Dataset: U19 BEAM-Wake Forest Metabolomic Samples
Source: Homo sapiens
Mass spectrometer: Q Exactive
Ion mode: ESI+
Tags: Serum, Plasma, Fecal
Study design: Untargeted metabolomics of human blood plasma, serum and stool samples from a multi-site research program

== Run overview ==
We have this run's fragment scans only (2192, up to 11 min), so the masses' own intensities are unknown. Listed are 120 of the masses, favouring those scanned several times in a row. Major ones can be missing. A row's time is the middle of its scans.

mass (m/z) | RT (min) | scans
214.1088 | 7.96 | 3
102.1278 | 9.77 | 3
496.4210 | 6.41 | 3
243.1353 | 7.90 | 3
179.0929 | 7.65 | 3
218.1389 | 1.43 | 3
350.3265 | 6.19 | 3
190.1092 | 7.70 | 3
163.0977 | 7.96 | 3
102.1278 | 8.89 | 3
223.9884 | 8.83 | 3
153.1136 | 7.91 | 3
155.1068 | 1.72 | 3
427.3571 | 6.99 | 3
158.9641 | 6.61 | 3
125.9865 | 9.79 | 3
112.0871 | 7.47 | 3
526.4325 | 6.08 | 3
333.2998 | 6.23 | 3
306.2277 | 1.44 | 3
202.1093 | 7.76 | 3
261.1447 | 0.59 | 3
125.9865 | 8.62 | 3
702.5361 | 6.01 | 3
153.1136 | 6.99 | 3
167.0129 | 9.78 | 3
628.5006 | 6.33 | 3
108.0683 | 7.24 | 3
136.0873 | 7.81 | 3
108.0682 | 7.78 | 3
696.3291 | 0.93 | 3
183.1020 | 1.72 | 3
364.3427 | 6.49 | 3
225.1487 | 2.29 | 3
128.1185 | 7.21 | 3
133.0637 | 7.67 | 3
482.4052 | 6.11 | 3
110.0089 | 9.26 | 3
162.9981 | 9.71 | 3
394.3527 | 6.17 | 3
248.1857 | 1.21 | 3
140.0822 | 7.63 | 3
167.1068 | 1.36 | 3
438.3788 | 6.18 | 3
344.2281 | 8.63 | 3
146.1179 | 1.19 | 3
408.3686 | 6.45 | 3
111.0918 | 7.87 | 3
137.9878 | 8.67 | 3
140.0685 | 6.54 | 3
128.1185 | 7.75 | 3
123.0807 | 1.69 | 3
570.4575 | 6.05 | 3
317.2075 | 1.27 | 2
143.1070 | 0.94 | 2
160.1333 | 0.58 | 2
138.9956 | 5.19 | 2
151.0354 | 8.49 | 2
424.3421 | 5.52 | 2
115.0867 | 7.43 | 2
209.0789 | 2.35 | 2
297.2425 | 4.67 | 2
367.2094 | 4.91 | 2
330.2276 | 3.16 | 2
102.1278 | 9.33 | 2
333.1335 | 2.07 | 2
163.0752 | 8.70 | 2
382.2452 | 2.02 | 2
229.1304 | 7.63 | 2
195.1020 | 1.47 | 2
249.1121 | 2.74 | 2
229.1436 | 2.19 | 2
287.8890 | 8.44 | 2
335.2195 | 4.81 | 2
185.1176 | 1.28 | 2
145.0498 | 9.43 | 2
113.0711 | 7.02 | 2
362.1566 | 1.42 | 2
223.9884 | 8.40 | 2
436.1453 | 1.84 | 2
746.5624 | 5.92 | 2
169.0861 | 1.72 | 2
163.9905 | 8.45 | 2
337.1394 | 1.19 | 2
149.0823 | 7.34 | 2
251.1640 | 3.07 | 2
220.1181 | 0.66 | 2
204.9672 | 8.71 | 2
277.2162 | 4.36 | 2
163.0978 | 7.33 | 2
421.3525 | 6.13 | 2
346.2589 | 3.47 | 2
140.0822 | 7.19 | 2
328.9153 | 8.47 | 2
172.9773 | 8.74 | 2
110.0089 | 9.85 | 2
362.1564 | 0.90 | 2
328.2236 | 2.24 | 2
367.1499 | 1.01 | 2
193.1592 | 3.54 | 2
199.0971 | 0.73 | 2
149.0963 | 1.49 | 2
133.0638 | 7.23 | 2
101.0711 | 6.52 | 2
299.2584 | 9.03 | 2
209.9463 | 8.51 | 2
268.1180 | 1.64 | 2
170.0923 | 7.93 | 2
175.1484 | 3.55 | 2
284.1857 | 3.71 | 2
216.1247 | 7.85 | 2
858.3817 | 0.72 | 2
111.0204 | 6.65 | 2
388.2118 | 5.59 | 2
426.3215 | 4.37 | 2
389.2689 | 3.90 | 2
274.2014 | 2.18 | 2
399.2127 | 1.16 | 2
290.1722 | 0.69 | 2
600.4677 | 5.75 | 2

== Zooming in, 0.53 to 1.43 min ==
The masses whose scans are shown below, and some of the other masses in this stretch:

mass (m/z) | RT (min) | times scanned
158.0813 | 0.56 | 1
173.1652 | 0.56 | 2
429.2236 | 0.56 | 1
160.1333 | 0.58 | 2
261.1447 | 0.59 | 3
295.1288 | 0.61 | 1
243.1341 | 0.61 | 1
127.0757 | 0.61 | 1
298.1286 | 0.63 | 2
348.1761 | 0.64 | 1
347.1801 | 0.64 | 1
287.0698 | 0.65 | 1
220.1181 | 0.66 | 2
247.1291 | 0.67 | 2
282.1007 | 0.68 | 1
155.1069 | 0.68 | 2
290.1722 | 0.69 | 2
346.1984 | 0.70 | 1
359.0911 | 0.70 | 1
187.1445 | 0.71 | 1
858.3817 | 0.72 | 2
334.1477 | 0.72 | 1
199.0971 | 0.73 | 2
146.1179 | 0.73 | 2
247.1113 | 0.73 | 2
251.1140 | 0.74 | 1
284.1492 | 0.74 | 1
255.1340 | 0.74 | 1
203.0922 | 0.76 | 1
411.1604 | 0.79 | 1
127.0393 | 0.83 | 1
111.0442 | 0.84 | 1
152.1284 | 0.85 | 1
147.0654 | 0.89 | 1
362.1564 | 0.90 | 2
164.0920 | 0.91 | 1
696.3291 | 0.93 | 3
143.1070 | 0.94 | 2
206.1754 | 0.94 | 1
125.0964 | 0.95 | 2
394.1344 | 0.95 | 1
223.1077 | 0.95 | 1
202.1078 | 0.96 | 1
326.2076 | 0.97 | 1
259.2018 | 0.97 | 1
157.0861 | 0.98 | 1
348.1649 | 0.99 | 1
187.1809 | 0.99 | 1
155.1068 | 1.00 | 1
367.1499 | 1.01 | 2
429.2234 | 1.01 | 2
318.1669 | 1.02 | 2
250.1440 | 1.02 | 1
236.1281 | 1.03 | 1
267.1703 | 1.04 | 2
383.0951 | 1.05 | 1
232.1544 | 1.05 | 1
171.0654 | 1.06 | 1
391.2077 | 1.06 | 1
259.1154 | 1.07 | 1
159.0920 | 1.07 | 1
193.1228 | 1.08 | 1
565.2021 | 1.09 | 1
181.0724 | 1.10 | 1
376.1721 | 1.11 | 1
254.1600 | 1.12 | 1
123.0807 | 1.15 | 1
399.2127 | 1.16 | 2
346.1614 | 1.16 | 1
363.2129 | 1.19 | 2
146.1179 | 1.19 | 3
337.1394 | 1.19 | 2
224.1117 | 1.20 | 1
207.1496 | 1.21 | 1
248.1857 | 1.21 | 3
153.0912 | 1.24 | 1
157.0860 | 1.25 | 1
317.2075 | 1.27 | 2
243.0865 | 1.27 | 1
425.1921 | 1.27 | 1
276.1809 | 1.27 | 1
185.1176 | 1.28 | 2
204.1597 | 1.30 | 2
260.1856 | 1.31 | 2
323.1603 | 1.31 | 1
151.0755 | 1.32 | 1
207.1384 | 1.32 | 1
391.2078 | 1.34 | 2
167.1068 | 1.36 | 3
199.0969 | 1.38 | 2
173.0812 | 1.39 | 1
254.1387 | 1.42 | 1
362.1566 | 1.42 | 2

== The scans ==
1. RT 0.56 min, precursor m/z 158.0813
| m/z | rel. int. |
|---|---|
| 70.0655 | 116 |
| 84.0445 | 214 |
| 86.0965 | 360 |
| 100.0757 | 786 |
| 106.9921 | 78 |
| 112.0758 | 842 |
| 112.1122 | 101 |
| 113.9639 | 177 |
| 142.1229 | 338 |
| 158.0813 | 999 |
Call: Likely formula C7H11NO3 ([M+H]+, ion C7H12NO3+). (p = 0.85).
Peak assignments: 70.0655: C4H8N+ | 84.0445: C4H6NO+ | 86.0965: C5H12N+ | 100.0757: C5H10NO+ | 112.0758: C6H10NO+ | 158.0813: precursor
Possible structures for C7H11NO3 [M+H]+ (probability): 19% N-acetylproline, CC(=O)N1CCCC1C(=O)O | 81% other

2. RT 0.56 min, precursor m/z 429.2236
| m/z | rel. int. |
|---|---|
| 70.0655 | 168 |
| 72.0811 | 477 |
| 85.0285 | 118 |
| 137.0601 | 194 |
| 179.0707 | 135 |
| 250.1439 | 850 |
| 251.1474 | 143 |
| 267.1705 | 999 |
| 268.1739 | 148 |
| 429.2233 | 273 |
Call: Best ion formula, uncertain: C20H33N2O8+. (p = 0.56).
Peak assignments: 70.0655: C4H8N+ | 72.0811: C4H10N+ | 85.0285: C4H5O2+ | 137.0601: C8H9O2+ | 179.0707: C10H11O3+ | 250.1439: C14H20NO3+ | 267.1705: C14H23N2O3+ | 429.2233: precursor

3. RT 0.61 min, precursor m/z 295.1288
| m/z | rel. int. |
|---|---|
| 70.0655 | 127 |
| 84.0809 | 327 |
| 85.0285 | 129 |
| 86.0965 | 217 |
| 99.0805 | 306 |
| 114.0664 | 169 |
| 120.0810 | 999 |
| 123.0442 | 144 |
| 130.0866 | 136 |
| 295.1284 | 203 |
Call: Likely formula C14H18N2O5 ([M+H]+, ion C14H19N2O5+). (p = 0.77). Likely class: Carboxylic acids and derivatives.
Peak assignments: 70.0655: C4H8N+ | 84.0809: C5H10N+ | 85.0285: C4H5O2+ | 86.0965: C5H12N+ | 99.0805: C6H11O+ | 120.0810: C8H10N+ | 123.0442: C7H7O2+ | 130.0866: C6H12NO2+ | 295.1284: precursor

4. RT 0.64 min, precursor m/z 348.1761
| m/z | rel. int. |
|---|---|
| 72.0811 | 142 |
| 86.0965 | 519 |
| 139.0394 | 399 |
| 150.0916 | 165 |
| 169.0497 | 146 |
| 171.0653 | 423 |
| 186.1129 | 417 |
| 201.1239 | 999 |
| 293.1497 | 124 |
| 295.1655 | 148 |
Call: Likely formula C14H25N3O7 ([M+H]+, ion C14H26N3O7+). (p = 0.97). Likely class: Polypeptides.
Peak assignments: 72.0811: C4H10N+ | 86.0965: C5H12N+ | 139.0394: C7H7O3+ | 150.0916: C9H12NO+ | 169.0497: C8H9O4+ | 171.0653: C8H11O4+ | 186.1129: C9H16NO3+ | 201.1239: C9H17N2O3+

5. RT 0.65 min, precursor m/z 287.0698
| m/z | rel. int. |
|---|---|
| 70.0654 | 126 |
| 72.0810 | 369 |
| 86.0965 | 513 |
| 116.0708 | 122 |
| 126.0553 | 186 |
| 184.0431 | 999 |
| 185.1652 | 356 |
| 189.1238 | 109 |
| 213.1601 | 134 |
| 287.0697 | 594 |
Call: Best ion formula, uncertain: C11H15N2O5S+. (p = 0.74).
Peak assignments: 70.0654: C4H8N+ | 72.0810: C4H10N+ | 86.0965: C5H12N+ | 116.0708: C5H10NO2+ | 126.0553: C6H8NO2+ | 184.0431: C8H10NO2S+ | 287.0697: precursor

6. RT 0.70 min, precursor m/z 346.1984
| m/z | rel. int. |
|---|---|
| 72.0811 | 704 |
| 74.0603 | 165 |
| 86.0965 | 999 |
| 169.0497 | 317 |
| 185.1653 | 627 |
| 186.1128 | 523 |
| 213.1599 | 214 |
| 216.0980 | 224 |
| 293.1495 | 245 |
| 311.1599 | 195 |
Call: Likely formula C15H27N3O6 ([M+H]+, ion C15H28N3O6+). (p = 0.96). Likely class: Polypeptides.
Peak assignments: 72.0811: C4H10N+ | 74.0603: C3H8NO+ | 86.0965: C5H12N+ | 169.0497: C8H9O4+ | 185.1653: C10H21N2O+ | 186.1128: C9H16NO3+ | 213.1599: C11H21N2O2+ | 216.0980: C8H14N3O4+ | 293.1495: C15H21N2O4+ | 311.1599: C15H23N2O5+
Possible structures for C15H27N3O6 [M+H]+ (probability): 7% Val-Leu-Asp, CC(C)CC(NC(=O)C(N)C(C)C)C(=O)NC(CC(=O)O)C(=O)O | 4% Val-Ile-Asp, CCC(C)C(NC(=O)C(N)C(C)C)C(=O)NC(CC(=O)O)C(=O)O | 89% other

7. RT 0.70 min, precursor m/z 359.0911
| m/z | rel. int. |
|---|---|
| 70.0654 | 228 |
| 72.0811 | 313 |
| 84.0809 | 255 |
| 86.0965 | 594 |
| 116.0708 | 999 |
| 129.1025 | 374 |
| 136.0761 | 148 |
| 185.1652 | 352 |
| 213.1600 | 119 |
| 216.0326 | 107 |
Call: Likely formula C14H18N2O7S ([M+H]+, ion C14H19N2O7S+). (p = 0.94). Likely class: Carboxylic acids and derivatives.
Peak assignments: 70.0654: C4H8N+ | 72.0811: C4H10N+ | 84.0809: C5H10N+ | 86.0965: C5H12N+ | 116.0708: C5H10NO2+ | 129.1025: C6H13N2O+ | 136.0761: C8H10NO+ | 216.0326: C8H10NO4S+
Possible structures for C14H18N2O7S [M+H]+ (probability): 21% NC(Cc1ccc(OS(=O)(=O)O)cc1)C(=O)N1CCCC1C(=O)O (in silico) | 79% other

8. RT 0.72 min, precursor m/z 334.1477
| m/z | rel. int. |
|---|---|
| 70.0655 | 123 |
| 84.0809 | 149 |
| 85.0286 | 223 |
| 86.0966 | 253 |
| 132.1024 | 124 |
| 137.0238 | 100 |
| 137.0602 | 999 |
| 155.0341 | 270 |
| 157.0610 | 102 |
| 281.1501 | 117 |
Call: Low-mass fragments fit 157.0610 C6H9N2O3+, 137.0602 C8H9O2+, 132.1024 C6H14NO2+, 86.0966 C5H12N+, 85.0286 C4H5O2+, 84.0809 C5H10N+, 70.0655 C4H8N+. No confident formula. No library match.

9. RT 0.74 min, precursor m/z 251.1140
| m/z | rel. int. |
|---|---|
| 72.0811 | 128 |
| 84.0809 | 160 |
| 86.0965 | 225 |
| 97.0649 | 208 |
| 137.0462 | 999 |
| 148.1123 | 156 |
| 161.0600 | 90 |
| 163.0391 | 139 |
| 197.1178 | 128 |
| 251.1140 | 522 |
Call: Best ion formula, uncertain: C11H15N4O3+. (p = 0.77).
Peak assignments: 72.0811: C4H10N+ | 84.0809: C5H10N+ | 86.0965: C5H12N+ | 97.0649: C6H9O+ | 137.0462: C5H5N4O+ | 148.1123: C10H14N+ | 163.0391: C9H7O3+ | 251.1140: precursor

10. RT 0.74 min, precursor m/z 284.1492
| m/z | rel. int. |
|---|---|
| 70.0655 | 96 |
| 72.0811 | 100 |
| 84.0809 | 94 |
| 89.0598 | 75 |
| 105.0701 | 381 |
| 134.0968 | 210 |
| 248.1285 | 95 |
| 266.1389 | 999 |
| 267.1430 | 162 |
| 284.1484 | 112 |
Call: Likely formula C14H21NO5 ([M+H]+, ion C14H22NO5+). (p = 0.95).
Peak assignments: 70.0655: C4H8N+ | 72.0811: C4H10N+ | 84.0809: C5H10N+ | 89.0598: C4H9O2+ | 105.0701: C8H9+ | 134.0968: C9H12N+ | 248.1285: C14H18NO3+ | 266.1389: C14H20NO4+ | 284.1484: precursor

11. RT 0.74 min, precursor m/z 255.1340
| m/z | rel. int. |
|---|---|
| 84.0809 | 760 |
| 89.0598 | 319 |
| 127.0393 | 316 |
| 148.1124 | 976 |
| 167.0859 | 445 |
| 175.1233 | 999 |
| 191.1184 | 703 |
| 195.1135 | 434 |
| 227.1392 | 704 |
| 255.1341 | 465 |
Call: Likely formula C12H18N2O4 ([M+H]+, ion C12H19N2O4+). (p = 0.77). Likely class: Carboxylic acids and derivatives.
Peak assignments: 84.0809: C5H10N+ | 89.0598: C4H9O2+ | 127.0393: C6H7O3+ | 148.1124: C10H14N+ | 175.1233: C11H15N2+ | 191.1184: C11H15N2O+ | 195.1135: C10H15N2O2+ | 227.1392: C11H19N2O3+ | 255.1341: precursor

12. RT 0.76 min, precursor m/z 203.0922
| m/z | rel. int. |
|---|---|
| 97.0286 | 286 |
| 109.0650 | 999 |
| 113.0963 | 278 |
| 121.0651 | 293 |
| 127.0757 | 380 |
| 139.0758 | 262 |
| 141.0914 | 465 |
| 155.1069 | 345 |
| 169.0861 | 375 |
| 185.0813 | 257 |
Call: Mass differences fit H2O to 185.0813, CH2O2 + H2O to 139.0758. Low-mass fragments fit 169.0861 C9H13O3+, 155.1069 C9H15O2+, 141.0914 C8H13O2+, 139.0758 C8H11O2+, 127.0757 C7H11O2+, 113.0963 C7H13O+, 109.0650 C7H9O+, 97.0286 C5H5O2+. No confident formula. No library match.

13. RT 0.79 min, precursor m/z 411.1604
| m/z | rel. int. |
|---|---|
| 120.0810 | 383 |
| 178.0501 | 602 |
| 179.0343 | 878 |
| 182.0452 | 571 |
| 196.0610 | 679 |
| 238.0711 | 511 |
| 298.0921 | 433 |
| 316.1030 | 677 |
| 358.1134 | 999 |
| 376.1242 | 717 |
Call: [M+NH4]+ of C15H23NO11; a weak lead is CC(=O)NC1C(O)CC(O)(C(=O)O)OC1C(OC(C)=O)C(O)COC(C)=O or something close to it. (p = 0.51).
Peak assignments: 120.0810: C8H10N+ | 178.0501: C9H8NO3+ | 179.0343: C9H7O4+ | 182.0452: C8H8NO4+ | 196.0610: C9H10NO4+ | 298.0921: C13H16NO7+ | 316.1030: C13H18NO8+ | 358.1134: C15H20NO9+ | 376.1242: C15H22NO10+
Possible structures for C15H23NO11 [M+NH4]+ (probability): 19% CC(=O)NC1C(O)CC(O)(C(=O)O)OC1C(OC(C)=O)C(O)COC(C)=O | 7% CC(=O)NC1C(O)CC(O)(C(=O)O)OC1C(O)C(COC(C)=O)OC(C)=O | 6% CC(=O)NC(C(O)CC(=O)C(=O)O)C(O)C(OC(C)=O)C(O)COC(C)=O | 68% other

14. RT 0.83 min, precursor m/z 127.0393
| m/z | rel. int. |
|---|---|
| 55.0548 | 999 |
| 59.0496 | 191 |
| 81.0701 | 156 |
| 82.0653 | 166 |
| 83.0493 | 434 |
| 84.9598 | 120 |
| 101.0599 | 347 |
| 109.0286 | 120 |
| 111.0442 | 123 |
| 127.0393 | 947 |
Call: The ion is C6H7O3+. (p = 0.92).
Peak assignments: 55.0548: C4H7+ | 83.0493: C5H7O+ | 109.0286: C6H5O2+ | 127.0393: precursor

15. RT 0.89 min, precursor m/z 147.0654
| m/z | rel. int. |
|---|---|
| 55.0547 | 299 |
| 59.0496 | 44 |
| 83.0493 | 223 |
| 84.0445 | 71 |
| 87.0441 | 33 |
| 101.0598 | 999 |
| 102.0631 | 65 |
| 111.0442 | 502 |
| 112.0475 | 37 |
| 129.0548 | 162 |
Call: [M+H]+, C6H10O4, O=C(O)CCCCC(=O)O, adipic acid [level 2]. Class: Lipids and lipid-like molecules / Fatty Acyls.
Peak assignments: 55.0547: C4H7+ | 59.0496: C3H7O+ | 83.0493: C5H7O+ | 101.0598: C5H9O2+ | 111.0442: C6H7O2+ | 129.0548: C6H9O3+

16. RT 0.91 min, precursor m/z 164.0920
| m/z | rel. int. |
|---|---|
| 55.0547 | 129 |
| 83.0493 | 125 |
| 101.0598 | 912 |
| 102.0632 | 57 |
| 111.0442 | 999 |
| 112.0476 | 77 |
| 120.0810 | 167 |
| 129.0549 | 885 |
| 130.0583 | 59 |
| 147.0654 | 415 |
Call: Appears at about the same time as scan 15, and together they fit one molecule, C6H10O4, as [M+H]+ there and [M+NH4]+ here. So this ion is probably C6H14NO4+.
Peak assignments: 55.0547: C4H7+ | 83.0493: C5H7O+ | 101.0598: C5H9O2+ | 111.0442: C6H7O2+ | 129.0549: C6H9O3+ | 147.0654: C6H11O4+

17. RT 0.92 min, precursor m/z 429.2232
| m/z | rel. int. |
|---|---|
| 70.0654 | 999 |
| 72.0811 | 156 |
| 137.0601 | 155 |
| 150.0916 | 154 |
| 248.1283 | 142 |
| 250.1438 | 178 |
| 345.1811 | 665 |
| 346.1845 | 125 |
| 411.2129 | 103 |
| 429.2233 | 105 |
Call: Likely formula C20H32N2O8 ([M+H]+, ion C20H33N2O8+). (p = 0.90). Likely class: Phenols.
Peak assignments: 70.0654: C4H8N+ | 72.0811: C4H10N+ | 137.0601: C8H9O2+ | 150.0916: C9H12NO+ | 248.1283: C14H18NO3+ | 250.1438: C14H20NO3+ | 345.1811: C19H25N2O4+ | 411.2129: C20H31N2O7+ | 429.2233: precursor
Possible structures for C20H32N2O8 [M+H]+ (probability): 22% COc1cc(CCC(=O)NCCCCNCC(=O)C(O)C(O)C(O)CO)ccc1O (in silico) | 78% other

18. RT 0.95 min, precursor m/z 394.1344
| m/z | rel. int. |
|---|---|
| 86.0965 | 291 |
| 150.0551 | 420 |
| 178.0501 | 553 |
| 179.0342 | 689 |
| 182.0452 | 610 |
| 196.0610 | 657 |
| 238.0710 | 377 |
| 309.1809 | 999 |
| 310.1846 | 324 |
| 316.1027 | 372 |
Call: Likely formula C15H23NO11 ([M+H]+, ion C15H24NO11+). (p = 0.98).
Peak assignments: 86.0965: C5H12N+ | 150.0551: C8H8NO2+ | 178.0501: C9H8NO3+ | 179.0342: C9H7O4+ | 182.0452: C8H8NO4+ | 196.0610: C9H10NO4+ | 316.1027: C13H18NO8+
Possible structures for C15H23NO11 [M+H]+ (probability): 23% CC(=O)NC1C(O)CC(O)(C(=O)O)OC1C(OC(C)=O)C(O)COC(C)=O | 6% CC(=O)NC1C(O)CC(O)(C(=O)O)OC1C(O)C(COC(C)=O)OC(C)=O | 4% CC(=O)OCC(O)C(O)C1OC(O)(C(=O)O)C(C(C)=O)C(OC(C)=O)C1N | 4% CC(=O)NC(C(O)CC(=O)C(=O)O)C(O)C(O)C(COC(C)=O)OC(C)=O | 4% CC(=O)NC(C(O)CC(=O)C(=O)O)C(O)C(OC(C)=O)C(O)COC(C)=O | 59% other

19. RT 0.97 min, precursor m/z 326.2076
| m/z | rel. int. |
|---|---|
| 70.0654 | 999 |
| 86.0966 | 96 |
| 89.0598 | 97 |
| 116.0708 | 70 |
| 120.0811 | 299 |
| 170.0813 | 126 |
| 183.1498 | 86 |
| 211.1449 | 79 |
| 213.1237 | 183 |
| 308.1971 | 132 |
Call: Likely formula C16H27N3O4 ([M+H]+, ion C16H28N3O4+). (p = 0.83).
Peak assignments: 70.0654: C4H8N+ | 86.0966: C5H12N+ | 116.0708: C5H10NO2+ | 120.0811: C8H10N+ | 170.0813: C8H12NO3+ | 183.1498: C10H19N2O+ | 211.1449: C11H19N2O2+ | 213.1237: C10H17N2O3+ | 308.1971: C16H26N3O3+
Possible structures for C16H27N3O4 [M+H]+ (probability): 18% Ile-Pro-Pro, CCC(C)C(N)C(=O)N1CCCC1C(=O)N1CCCC1C(=O)O | 11% Leu-Pro-Pro, CC(C)CC(N)C(=O)N1CCCC1C(=O)N1CCCC1C(=O)O | 3% Pro-Ile-Pro, CCC(C)C(NC(=O)C1CCCN1)C(=O)N1CCCC1C(=O)O | 68% other

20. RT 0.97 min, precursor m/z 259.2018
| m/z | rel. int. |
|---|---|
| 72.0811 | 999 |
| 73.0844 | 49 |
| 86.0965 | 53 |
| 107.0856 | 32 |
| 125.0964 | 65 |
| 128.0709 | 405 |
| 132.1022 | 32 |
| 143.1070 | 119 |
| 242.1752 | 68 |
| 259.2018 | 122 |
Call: Likely formula C13H26N2O3 ([M+H]+, ion C13H27N2O3+). (p = 0.97).
Peak assignments: 72.0811: C4H10N+ | 86.0965: C5H12N+ | 125.0964: C8H13O+ | 128.0709: C6H10NO2+ | 143.1070: C8H15O2+ | 242.1752: C13H24NO3+ | 259.2018: precursor
Possible structures for C13H26N2O3 [M+H]+ (probability): 15% NCCCCNC(=O)CCCCCCCC(=O)O (in silico) | 85% other

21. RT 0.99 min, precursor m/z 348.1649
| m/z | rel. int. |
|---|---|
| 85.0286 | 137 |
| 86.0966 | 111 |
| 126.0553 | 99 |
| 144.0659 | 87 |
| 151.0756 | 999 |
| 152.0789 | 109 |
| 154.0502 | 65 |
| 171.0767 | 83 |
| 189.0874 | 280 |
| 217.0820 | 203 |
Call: Likely formula C15H22O8 ([M+NH4]+, ion C15H26NO8+). (p = 0.98).
Peak assignments: 85.0286: C4H5O2+ | 151.0756: C9H11O2+ | 154.0502: C7H8NO3+

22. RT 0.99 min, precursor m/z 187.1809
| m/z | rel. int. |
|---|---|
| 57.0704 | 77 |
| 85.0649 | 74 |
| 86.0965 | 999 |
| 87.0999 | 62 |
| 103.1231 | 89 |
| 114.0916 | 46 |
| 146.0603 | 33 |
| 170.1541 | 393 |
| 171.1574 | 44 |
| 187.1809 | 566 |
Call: Likely formula C10H22N2O ([M+H]+, ion C10H23N2O+). (p = 0.99).
Peak assignments: 57.0704: C4H9+ | 85.0649: C5H9O+ | 86.0965: C5H12N+ | 103.1231: C5H15N2+ | 114.0916: C6H12NO+ | 170.1541: C10H20NO+ | 187.1809: precursor
Possible structures for C10H22N2O [M+H]+ (probability): 6% C5:0 Cadaverine, CCCCC(=O)NCCCCCN (in silico) | 5% N-(5-aminopentyl)-3-methylbutanamide, CC(C)CC(=O)NCCCCCN (in silico) | 89% other

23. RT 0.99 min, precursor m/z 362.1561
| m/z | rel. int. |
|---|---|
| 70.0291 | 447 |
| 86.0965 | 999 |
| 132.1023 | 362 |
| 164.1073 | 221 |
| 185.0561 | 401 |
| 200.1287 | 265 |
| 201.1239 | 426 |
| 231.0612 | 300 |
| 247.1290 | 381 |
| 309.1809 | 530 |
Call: Likely formula C14H23N3O8 ([M+H]+, ion C14H24N3O8+). (p = 0.95).
Peak assignments: 70.0291: C3H4NO+ | 86.0965: C5H12N+ | 132.1023: C6H14NO2+ | 164.1073: C10H14NO+ | 185.0561: C7H9N2O4+ | 200.1287: C10H18NO3+ | 201.1239: C9H17N2O3+ | 231.0612: C8H11N2O6+ | 247.1290: C10H19N2O5+
Possible structures for C14H23N3O8 [M+H]+ (probability): 12% Asp-Asp-Ile, CCC(C)C(NC(=O)C(CC(=O)O)NC(=O)C(N)CC(=O)O)C(=O)O | 11% Asp-Asp-Leu, CC(C)CC(NC(=O)C(CC(=O)O)NC(=O)C(N)CC(=O)O)C(=O)O | 77% other

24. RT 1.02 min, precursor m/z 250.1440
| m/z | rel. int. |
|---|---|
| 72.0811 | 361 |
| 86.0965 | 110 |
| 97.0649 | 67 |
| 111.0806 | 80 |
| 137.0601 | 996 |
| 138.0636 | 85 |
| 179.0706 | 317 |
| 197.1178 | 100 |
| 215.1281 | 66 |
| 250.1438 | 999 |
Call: The ion is C14H20NO3+. (p = 0.91).
Peak assignments: 72.0811: C4H10N+ | 86.0965: C5H12N+ | 97.0649: C6H9O+ | 111.0806: C7H11O+ | 137.0601: C8H9O2+ | 179.0706: C10H11O3+ | 197.1178: C11H17O3+ | 250.1438: precursor

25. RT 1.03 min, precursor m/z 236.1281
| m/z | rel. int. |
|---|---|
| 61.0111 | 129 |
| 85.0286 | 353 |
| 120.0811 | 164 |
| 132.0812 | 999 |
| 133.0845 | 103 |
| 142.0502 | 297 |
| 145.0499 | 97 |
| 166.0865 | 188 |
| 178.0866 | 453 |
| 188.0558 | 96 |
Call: The ion is C13H18NO3+. (p = 1.00). Likely class: Carboxylic acids and derivatives.
Peak assignments: 85.0286: C4H5O2+ | 120.0811: C8H10N+ | 132.0812: C9H10N+ | 142.0502: C6H8NO3+ | 166.0865: C9H12NO2+ | 178.0866: C10H12NO2+

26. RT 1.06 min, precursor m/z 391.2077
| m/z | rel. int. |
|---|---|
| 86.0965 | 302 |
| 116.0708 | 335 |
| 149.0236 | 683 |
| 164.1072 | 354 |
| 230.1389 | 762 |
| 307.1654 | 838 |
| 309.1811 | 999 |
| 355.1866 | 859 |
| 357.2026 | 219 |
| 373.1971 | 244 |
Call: Likely formula C17H30N2O8 ([M+H]+, ion C17H31N2O8+). (p = 0.95). Likely class: Carboxylic acids and derivatives.
Peak assignments: 86.0965: C5H12N+ | 116.0708: C5H10NO2+ | 149.0236: C8H5O3+ | 164.1072: C10H14NO+ | 230.1389: C11H20NO4+ | 307.1654: C16H23N2O4+ | 309.1811: C16H25N2O4+ | 355.1866: C17H27N2O6+ | 373.1971: C17H29N2O7+

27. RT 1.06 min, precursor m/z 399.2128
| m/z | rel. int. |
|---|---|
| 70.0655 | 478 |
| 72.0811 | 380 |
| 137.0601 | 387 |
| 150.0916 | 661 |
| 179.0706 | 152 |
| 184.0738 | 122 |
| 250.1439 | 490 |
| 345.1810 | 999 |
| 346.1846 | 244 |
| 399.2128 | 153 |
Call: Ion C19H31N2O7+; neutral C19H30N2O7, RDBE 6; structure open.
Peak assignments: 70.0655: C4H8N+ | 72.0811: C4H10N+ | 137.0601: C8H9O2+ | 150.0916: C9H12NO+ | 179.0706: C10H11O3+ | 250.1439: C14H20NO3+ | 345.1810: C19H25N2O4+ | 399.2128: precursor

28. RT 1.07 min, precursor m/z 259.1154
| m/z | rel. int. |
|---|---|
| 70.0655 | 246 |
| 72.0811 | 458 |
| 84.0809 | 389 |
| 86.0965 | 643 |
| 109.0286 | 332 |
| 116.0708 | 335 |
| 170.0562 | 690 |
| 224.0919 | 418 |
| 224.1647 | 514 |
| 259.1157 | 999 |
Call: Low-mass fragments fit 170.0562 C6H8N3O3+, 116.0708 C5H10NO2+, 86.0965 C5H12N+, 84.0809 C5H10N+, 72.0811 C4H10N+, 70.0655 C4H8N+. No confident formula. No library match.

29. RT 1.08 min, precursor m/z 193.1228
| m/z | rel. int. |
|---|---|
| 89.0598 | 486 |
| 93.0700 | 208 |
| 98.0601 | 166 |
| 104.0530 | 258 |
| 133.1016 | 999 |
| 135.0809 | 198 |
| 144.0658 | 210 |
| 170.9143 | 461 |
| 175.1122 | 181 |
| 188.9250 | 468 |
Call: Likely formula C12H16O2 ([M+H]+, ion C12H17O2+). (p = 0.88).
Peak assignments: 93.0700: C7H9+ | 133.1016: C10H13+ | 135.0809: C9H11O+ | 175.1122: C12H15O+

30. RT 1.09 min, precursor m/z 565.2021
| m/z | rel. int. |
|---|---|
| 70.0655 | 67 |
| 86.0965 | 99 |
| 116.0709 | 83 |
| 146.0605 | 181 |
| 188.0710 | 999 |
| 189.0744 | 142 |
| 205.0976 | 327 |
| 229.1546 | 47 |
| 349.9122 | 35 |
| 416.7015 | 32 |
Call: Low-mass fragments fit 116.0709 C5H10NO2+, 86.0965 C5H12N+, 70.0655 C4H8N+. No confident formula. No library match.

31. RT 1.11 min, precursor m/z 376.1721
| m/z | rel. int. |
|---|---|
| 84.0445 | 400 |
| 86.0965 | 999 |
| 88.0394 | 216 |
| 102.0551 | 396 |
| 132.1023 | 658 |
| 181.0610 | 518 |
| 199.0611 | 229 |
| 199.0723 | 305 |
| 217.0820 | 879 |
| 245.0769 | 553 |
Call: Likely formula C15H25N3O8 ([M+H]+, ion C15H26N3O8+). (p = 0.96). Likely class: Polypeptides.
Peak assignments: 84.0445: C4H6NO+ | 86.0965: C5H12N+ | 88.0394: C3H6NO2+ | 102.0551: C4H8NO2+ | 132.1023: C6H14NO2+ | 181.0610: C8H9N2O3+ | 199.0611: C9H11O5+ | 199.0723: C8H11N2O4+ | 217.0820: C8H13N2O5+ | 245.0769: C9H13N2O6+
Possible structures for C15H25N3O8 [M+H]+ (probability): 10% Asp-Glu-Leu, CC(C)CC(NC(=O)C(CCC(=O)O)NC(=O)C(N)CC(=O)O)C(=O)O | 7% Asp-Glu-Ile, CCC(C)C(NC(=O)C(CCC(=O)O)NC(=O)C(N)CC(=O)O)C(=O)O | 4% Glu-Asp-Ile, CCC(C)C(NC(=O)C(CC(=O)O)NC(=O)C(N)CCC(=O)O)C(=O)O | 79% other

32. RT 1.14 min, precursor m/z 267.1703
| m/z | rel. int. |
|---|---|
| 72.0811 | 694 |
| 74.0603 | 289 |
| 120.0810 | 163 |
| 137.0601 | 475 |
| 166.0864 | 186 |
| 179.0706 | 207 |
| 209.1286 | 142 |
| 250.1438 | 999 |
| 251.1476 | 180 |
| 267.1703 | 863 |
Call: Likely formula C14H22N2O3 ([M+H]+, ion C14H23N2O3+). (p = 0.97). Likely class: Phenols.
Peak assignments: 72.0811: C4H10N+ | 74.0603: C3H8NO+ | 120.0810: C8H10N+ | 137.0601: C8H9O2+ | 166.0864: C9H12NO2+ | 179.0706: C10H11O3+ | 209.1286: C11H17N2O2+ | 250.1438: C14H20NO3+ | 267.1703: precursor
Possible structures for C14H22N2O3 [M+H]+ (probability): 51% COc1cc(CCC(=O)NCCCCN)ccc1O | 4% COc1ccc(CCC(=O)NCCCCN)cc1O (in silico) | 45% other

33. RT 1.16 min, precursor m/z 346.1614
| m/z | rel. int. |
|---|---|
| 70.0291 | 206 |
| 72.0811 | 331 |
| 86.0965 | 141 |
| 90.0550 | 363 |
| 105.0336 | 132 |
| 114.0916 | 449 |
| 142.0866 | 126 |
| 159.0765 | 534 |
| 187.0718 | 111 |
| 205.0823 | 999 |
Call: Likely formula C14H23N3O7 ([M+H]+, ion C14H24N3O7+). (p = 0.98).
Peak assignments: 70.0291: C3H4NO+ | 72.0811: C4H10N+ | 86.0965: C5H12N+ | 90.0550: C3H8NO2+ | 105.0336: C7H5O+ | 114.0916: C6H12NO+ | 142.0866: C7H12NO2+ | 159.0765: C6H11N2O3+ | 187.0718: C7H11N2O4+ | 205.0823: C7H13N2O5+
Possible structures for C14H23N3O7 [M+H]+ (probability): 9% CC(=O)NC(C(=O)NC(CC(=O)O)C(=O)NC(C)C(=O)O)C(C)C (in silico) | 6% CC(=O)NC(C(=O)NC(C)C(=O)NC(CC(=O)O)C(=O)O)C(C)C | 85% other

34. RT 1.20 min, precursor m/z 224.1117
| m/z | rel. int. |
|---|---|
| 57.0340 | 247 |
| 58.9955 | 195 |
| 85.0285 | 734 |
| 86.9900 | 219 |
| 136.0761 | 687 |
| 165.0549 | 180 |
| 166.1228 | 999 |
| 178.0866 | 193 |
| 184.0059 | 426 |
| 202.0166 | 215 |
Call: Low-mass fragments fit 166.1228 C10H16NO+, 136.0761 C8H10NO+, 57.0340 C3H5O+. No confident formula. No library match.

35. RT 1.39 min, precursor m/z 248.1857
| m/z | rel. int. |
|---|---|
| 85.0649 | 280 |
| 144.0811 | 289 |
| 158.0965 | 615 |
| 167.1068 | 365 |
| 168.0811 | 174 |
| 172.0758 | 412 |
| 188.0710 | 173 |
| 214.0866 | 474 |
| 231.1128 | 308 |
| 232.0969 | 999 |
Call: Likely formula C12H22O4 ([M+NH4]+, ion C12H26NO4+). Much of the strong signal is not assigned to this ion.

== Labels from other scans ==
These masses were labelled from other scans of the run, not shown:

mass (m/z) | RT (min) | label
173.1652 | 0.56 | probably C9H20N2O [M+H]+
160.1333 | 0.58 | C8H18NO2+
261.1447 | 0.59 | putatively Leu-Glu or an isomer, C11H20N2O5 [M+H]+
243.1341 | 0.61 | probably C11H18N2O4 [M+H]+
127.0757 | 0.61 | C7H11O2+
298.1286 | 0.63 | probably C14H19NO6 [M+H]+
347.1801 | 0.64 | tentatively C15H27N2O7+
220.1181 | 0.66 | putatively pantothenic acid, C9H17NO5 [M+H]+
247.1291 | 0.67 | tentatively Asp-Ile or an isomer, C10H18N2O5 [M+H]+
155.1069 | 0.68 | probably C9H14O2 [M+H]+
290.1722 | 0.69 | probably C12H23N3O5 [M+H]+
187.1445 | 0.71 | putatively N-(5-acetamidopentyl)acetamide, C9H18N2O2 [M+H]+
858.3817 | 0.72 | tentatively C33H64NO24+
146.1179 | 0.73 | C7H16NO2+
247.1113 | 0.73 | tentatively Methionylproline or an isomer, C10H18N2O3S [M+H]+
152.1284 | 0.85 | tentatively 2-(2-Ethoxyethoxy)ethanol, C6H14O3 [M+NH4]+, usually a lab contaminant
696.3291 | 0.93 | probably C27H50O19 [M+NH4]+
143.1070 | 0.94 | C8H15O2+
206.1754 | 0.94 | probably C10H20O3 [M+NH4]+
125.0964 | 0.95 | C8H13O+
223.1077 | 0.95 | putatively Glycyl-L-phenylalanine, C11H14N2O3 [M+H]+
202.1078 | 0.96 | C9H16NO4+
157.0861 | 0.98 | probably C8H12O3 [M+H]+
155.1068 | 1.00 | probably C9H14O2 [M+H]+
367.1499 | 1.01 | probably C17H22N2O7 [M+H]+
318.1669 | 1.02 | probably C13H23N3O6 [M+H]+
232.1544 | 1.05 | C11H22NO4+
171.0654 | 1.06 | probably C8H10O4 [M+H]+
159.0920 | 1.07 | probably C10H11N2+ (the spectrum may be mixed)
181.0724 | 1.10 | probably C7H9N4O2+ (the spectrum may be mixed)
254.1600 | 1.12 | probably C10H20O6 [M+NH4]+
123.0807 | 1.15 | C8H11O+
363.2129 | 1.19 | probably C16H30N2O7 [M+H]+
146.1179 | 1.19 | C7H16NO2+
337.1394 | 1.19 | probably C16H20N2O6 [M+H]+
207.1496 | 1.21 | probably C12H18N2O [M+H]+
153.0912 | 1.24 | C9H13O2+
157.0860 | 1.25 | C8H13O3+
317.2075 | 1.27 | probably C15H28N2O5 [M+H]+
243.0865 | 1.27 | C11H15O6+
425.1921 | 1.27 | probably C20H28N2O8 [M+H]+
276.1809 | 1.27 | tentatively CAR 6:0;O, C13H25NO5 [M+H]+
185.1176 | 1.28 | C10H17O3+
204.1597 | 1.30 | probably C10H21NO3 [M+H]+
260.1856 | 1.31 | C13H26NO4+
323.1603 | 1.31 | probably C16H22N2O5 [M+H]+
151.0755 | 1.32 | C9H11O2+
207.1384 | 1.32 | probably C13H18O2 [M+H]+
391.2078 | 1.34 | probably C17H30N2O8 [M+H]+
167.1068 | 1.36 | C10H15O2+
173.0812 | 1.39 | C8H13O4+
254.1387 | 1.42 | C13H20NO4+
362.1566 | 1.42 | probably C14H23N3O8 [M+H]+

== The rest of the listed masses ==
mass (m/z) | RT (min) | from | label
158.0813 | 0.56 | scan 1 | probably C7H11NO3 [M+H]+
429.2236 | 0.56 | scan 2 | tentatively C20H33N2O8+
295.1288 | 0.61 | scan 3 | probably C14H18N2O5 [M+H]+
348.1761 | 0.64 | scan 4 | probably C14H25N3O7 [M+H]+
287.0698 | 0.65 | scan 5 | tentatively C11H15N2O5S+
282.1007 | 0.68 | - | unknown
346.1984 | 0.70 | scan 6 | probably C15H27N3O6 [M+H]+
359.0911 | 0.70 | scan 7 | probably C14H18N2O7S [M+H]+
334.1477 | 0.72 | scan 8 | unknown
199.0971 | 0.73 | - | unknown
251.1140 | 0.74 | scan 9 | tentatively C11H15N4O3+
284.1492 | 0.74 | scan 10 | probably C14H21NO5 [M+H]+
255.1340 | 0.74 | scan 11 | probably C12H18N2O4 [M+H]+
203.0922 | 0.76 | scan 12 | unknown
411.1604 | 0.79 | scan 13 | tentatively CC(=O)NC1C(O)CC(O)(C(=O)O)OC1C(OC(C)=O)C(O)COC(C)=O or an isomer, C15H23NO11 [M+NH4]+
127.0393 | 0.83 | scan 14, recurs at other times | C6H7O3+ (perhaps background, or a peak's tail)
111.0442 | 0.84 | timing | probably [M+H-2H2O]+ of the molecule that gives 147.0654 (putatively adipic acid)
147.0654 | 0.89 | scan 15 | putatively adipic acid, C6H10O4 [M+H]+
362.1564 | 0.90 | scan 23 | probably C14H23N3O8 [M+H]+
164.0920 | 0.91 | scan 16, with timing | probably [M+NH4]+ of the molecule that gives 147.0654 (putatively adipic acid)
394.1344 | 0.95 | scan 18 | probably C15H23NO11 [M+H]+
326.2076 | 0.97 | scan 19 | probably C16H27N3O4 [M+H]+
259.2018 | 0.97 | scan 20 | probably C13H26N2O3 [M+H]+
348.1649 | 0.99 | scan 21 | probably C15H22O8 [M+NH4]+
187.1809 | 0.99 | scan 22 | probably C10H22N2O [M+H]+
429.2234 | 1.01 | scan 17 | probably C20H32N2O8 [M+H]+
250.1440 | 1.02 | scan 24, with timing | probably [M+H-NH3]+ of the molecule that gives 267.1703 (C14H22N2O3)
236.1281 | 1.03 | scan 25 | C13H18NO3+
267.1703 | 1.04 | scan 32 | probably C14H22N2O3 [M+H]+
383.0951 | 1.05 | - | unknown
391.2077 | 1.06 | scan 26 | probably C17H30N2O8 [M+H]+
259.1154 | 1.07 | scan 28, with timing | probably [M+Na]+ of the molecule that gives 254.1600 (C10H20O6)
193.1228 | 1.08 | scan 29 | probably C12H16O2 [M+H]+
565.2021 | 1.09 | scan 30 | unknown
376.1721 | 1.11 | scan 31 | probably C15H25N3O8 [M+H]+
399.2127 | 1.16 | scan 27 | C19H31N2O7+
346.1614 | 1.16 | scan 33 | probably C14H23N3O7 [M+H]+
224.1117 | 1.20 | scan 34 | unknown
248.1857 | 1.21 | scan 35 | probably C12H22O4 [M+NH4]+ (the spectrum may be mixed)
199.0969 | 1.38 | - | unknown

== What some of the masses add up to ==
- At 0.89 min, 3 masses probably come from one molecule, putatively adipic acid (C6H10O4): 147.0654 [M+H]+, 164.0920 [M+NH4]+ and 111.0442 [M+H-2H2O]+.
- At 1.04 min, 2 masses probably come from one molecule, C14H22N2O3: 267.1703 [M+H]+ and 250.1440 [M+H-NH3]+.
- At 1.12 min, 2 masses probably come from one molecule, C10H20O6: 254.1600 [M+NH4]+ and 259.1154 [M+Na]+.